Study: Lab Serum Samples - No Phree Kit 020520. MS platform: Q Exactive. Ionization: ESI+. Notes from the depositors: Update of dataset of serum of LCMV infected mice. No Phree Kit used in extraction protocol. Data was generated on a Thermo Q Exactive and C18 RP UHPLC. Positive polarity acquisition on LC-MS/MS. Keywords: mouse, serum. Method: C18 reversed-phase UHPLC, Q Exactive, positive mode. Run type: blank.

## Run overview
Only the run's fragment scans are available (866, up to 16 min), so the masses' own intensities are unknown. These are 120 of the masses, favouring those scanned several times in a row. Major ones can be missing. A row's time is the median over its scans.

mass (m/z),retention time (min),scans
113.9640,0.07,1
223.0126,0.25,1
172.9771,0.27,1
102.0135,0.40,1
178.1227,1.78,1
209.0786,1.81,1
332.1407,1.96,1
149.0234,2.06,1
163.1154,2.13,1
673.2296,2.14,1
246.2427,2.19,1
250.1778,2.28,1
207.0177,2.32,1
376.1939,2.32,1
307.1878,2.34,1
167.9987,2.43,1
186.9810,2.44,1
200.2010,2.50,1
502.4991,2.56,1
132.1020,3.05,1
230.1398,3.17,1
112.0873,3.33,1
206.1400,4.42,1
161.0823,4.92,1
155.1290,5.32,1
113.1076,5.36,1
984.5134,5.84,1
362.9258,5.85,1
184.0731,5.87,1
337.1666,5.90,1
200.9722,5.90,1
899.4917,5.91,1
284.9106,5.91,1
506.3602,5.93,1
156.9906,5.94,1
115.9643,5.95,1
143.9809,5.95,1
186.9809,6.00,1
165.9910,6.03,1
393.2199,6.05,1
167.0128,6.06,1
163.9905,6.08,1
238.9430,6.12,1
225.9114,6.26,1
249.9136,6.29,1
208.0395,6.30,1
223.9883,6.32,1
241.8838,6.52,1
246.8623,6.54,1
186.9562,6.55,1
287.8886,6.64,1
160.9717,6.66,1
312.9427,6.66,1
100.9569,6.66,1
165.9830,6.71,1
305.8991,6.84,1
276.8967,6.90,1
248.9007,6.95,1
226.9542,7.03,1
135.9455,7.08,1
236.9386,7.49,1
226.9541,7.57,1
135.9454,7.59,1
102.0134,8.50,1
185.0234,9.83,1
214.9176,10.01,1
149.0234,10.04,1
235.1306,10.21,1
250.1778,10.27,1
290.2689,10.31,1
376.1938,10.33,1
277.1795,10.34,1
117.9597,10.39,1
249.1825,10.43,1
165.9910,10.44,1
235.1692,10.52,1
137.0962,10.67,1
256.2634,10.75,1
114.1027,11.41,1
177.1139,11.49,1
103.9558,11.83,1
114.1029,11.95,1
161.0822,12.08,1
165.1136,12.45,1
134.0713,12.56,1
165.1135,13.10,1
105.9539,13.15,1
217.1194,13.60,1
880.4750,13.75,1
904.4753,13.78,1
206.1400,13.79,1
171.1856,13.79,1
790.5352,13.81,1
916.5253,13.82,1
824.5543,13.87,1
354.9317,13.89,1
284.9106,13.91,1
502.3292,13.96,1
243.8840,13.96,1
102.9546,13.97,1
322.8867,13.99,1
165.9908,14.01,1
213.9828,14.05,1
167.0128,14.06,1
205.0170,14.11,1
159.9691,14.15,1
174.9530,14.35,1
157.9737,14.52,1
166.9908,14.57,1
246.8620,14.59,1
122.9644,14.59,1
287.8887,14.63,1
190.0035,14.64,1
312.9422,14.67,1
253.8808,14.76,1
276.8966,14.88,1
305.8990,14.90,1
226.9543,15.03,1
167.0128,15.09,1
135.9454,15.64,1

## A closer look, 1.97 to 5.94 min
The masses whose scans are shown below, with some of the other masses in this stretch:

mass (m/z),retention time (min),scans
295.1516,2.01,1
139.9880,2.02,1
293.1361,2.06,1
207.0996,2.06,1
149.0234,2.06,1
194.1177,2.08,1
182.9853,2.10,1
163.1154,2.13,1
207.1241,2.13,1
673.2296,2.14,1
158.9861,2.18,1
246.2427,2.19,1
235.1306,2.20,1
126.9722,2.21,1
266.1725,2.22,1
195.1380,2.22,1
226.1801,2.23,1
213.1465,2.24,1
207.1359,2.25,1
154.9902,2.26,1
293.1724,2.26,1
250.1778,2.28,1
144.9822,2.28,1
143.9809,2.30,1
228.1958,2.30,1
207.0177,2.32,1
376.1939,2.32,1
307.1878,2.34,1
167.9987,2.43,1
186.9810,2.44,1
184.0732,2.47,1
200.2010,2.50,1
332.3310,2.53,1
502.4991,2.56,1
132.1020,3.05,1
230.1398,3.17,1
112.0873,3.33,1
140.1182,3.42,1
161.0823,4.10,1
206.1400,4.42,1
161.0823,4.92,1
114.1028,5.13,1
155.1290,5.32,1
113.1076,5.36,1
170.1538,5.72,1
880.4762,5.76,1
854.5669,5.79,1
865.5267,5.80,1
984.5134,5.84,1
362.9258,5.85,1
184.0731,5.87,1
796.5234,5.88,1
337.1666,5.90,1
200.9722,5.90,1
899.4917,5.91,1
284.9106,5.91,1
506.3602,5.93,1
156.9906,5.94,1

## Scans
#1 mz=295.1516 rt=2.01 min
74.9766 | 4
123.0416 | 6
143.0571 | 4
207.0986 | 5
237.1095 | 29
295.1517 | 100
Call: Tentative composition C14H24NaO5+. A better scan would help confirm this.

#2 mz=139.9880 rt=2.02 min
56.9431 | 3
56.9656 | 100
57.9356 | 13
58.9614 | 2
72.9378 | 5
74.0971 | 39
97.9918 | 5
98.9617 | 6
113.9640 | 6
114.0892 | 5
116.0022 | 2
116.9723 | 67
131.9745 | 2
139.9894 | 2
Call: Likely inorganic or metal-containing ion.

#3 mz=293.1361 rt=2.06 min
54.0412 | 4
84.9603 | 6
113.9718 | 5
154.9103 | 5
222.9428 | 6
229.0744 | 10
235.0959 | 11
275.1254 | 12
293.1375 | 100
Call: Tentative composition C14H22NaO5+. A better scan would help confirm this.

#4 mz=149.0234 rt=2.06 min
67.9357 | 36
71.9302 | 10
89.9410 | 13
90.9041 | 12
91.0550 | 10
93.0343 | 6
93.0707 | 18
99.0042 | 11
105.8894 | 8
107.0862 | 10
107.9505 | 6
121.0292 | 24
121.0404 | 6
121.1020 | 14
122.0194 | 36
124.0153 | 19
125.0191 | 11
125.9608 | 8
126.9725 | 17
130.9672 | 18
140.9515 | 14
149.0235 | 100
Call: Tentative composition C8H5O3+. A better scan would help confirm this.

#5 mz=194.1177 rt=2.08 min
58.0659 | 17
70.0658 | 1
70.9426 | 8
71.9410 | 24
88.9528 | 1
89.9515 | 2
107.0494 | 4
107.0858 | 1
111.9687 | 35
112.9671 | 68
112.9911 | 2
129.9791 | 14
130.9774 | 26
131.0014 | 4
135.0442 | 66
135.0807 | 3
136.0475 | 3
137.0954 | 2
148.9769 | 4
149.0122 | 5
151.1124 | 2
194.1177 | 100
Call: C11H16NO2+; most likely C11H16NO2 as [M]+. No structure assigned.

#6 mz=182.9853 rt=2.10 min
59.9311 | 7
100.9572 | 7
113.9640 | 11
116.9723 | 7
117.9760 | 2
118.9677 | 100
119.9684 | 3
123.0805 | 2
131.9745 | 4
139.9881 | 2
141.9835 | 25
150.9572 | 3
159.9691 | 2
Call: Likely inorganic or metal-containing ion.

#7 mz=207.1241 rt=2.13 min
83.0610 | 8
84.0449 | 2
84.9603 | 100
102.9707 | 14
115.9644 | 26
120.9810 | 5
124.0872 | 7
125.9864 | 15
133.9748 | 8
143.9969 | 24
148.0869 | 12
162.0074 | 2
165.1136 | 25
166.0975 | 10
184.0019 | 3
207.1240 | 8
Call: Ion formula C10H15N4O+; adduct and structure open. A better scan would help confirm this. Much of the strong signal is not assigned to this ion.

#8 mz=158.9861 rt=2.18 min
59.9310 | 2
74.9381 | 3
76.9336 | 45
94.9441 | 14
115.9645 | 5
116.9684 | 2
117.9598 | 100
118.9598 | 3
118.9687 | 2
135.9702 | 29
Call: Likely inorganic or metal-containing ion.

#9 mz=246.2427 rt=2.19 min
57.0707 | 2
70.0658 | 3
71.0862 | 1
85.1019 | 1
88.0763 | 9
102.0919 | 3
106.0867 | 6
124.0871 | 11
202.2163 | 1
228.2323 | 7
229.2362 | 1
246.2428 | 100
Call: Ion formula C14H32NO2+; adduct and structure open.
Assigned peaks: 57.0707 C4H9+; 71.0862 C5H11+; 85.1019 C6H13+; 228.2323 C14H30NO+; 246.2428 C14H32NO2+ precursor

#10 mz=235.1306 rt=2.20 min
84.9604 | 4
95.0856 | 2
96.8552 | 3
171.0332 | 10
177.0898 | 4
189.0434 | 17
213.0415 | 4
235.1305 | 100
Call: Tentative composition C12H20NaO3+. Another ion of the same compound would help confirm this.

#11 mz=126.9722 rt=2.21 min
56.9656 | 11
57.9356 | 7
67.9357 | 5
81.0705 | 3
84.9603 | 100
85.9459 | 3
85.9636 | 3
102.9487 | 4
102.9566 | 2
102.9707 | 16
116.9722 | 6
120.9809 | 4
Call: Likely inorganic or metal-containing ion.

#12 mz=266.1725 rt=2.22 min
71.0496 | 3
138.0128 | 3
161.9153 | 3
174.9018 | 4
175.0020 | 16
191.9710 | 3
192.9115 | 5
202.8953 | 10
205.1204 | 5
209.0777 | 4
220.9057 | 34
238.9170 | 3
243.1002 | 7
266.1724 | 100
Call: Likely inorganic or metal-containing ion.

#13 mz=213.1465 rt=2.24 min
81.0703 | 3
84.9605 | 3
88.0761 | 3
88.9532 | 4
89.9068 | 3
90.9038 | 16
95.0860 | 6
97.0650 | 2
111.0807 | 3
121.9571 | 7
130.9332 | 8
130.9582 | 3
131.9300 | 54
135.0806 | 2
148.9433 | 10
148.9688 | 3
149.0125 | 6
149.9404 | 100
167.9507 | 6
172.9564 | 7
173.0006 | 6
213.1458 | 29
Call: Likely inorganic or metal-containing ion.

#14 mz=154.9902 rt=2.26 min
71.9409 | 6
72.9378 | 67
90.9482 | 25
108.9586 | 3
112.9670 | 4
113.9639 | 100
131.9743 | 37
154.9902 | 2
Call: Likely inorganic or metal-containing ion.

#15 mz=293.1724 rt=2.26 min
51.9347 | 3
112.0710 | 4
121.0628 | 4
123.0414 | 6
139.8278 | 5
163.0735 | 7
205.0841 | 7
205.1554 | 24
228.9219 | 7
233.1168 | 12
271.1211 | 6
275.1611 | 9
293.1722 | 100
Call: Tentative composition C15H26NaO4+. A better scan would help confirm this.

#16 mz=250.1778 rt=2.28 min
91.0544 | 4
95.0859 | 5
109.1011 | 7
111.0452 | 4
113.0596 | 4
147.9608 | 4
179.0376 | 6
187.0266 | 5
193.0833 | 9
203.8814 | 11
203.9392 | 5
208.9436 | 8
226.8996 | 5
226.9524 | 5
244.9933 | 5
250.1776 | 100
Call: Ion formula C13H25NNaO2+; adduct and structure open. Another ion of the same compound would help confirm this.

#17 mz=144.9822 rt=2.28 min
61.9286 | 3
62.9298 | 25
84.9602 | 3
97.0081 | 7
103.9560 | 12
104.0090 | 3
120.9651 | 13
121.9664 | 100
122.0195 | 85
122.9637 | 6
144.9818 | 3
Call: Likely inorganic or metal-containing ion. A better scan would help confirm this.

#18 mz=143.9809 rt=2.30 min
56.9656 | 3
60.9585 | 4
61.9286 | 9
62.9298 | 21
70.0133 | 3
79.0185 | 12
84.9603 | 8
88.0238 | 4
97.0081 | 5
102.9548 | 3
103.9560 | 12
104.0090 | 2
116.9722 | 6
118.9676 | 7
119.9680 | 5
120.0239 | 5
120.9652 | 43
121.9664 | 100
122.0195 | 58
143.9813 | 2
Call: Likely inorganic or metal-containing ion.

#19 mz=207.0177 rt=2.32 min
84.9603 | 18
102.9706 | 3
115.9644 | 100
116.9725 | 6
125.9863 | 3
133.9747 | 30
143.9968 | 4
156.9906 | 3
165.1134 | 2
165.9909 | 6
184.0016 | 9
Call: Likely inorganic or metal-containing ion.

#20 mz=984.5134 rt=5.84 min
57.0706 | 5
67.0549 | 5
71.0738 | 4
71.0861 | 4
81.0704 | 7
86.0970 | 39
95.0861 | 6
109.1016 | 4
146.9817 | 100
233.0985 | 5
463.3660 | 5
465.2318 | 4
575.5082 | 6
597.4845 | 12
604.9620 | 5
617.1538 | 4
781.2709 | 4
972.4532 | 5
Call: No confident match or formula.

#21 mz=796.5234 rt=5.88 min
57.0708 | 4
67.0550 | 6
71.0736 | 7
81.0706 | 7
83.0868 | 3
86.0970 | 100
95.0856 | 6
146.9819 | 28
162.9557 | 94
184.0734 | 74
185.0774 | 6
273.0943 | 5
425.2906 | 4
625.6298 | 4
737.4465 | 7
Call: No confident match or formula.

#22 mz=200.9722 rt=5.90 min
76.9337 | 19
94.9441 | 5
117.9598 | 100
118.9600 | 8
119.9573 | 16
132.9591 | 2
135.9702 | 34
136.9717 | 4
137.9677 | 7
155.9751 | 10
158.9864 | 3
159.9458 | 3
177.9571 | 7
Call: Likely inorganic or metal-containing ion.

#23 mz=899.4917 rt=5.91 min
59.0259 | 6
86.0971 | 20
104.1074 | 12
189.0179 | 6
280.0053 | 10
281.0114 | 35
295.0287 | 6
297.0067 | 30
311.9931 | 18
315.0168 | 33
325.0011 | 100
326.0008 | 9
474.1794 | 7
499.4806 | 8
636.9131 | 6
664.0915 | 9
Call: Unknown.

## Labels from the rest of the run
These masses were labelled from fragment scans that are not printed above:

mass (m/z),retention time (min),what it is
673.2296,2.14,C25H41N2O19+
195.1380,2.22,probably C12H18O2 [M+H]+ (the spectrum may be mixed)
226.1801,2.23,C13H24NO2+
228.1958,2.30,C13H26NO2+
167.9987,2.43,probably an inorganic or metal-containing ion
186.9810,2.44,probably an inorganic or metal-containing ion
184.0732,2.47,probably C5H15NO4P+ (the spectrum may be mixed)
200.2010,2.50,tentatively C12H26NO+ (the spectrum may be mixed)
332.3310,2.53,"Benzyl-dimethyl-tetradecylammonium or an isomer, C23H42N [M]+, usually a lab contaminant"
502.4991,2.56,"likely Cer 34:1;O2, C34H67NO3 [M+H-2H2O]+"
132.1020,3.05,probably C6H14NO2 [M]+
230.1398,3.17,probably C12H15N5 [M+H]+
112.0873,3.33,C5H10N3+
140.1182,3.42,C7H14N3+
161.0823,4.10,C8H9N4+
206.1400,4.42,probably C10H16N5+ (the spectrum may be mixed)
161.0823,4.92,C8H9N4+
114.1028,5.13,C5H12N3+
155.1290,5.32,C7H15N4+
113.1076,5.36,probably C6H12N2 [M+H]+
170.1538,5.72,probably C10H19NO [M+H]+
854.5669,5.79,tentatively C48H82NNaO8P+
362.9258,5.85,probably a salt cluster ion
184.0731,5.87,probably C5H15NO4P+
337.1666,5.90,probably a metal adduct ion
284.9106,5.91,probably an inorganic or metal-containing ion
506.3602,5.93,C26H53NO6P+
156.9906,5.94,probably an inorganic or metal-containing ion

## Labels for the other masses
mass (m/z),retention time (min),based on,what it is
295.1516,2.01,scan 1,tentatively C14H24NaO5+
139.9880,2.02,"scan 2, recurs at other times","probably an inorganic or metal-containing ion (perhaps background, or a peak's tail)"
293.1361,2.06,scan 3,tentatively C14H22NaO5+
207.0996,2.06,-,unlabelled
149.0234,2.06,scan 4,tentatively C8H5O3+
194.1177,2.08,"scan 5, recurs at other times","probably C11H16NO2 [M]+ (perhaps background, or a peak's tail)"
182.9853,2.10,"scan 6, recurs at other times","probably an inorganic or metal-containing ion (perhaps background, or a peak's tail)"
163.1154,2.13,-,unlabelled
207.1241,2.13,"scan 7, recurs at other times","probably C10H15N4O+ (the spectrum may be mixed) (perhaps background, or a peak's tail)"
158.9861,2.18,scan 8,probably an inorganic or metal-containing ion
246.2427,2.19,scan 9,C14H32NO2+
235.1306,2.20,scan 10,tentatively C12H20NaO3+
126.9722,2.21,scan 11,probably an inorganic or metal-containing ion
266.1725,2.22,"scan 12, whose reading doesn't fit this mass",unlabelled
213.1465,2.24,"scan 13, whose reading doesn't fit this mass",unlabelled
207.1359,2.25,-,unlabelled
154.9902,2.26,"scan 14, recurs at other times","probably an inorganic or metal-containing ion (perhaps background, or a peak's tail)"
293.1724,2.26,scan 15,tentatively C15H26NaO4+
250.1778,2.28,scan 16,probably C13H25NNaO2+
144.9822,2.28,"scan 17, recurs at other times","probably an inorganic or metal-containing ion (perhaps background, or a peak's tail)"
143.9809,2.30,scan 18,probably an inorganic or metal-containing ion
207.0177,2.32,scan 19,probably an inorganic or metal-containing ion
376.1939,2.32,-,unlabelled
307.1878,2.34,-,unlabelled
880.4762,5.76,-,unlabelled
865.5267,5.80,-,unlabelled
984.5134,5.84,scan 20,unlabelled
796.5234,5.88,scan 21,unlabelled
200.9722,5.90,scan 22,probably an inorganic or metal-containing ion
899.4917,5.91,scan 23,unlabelled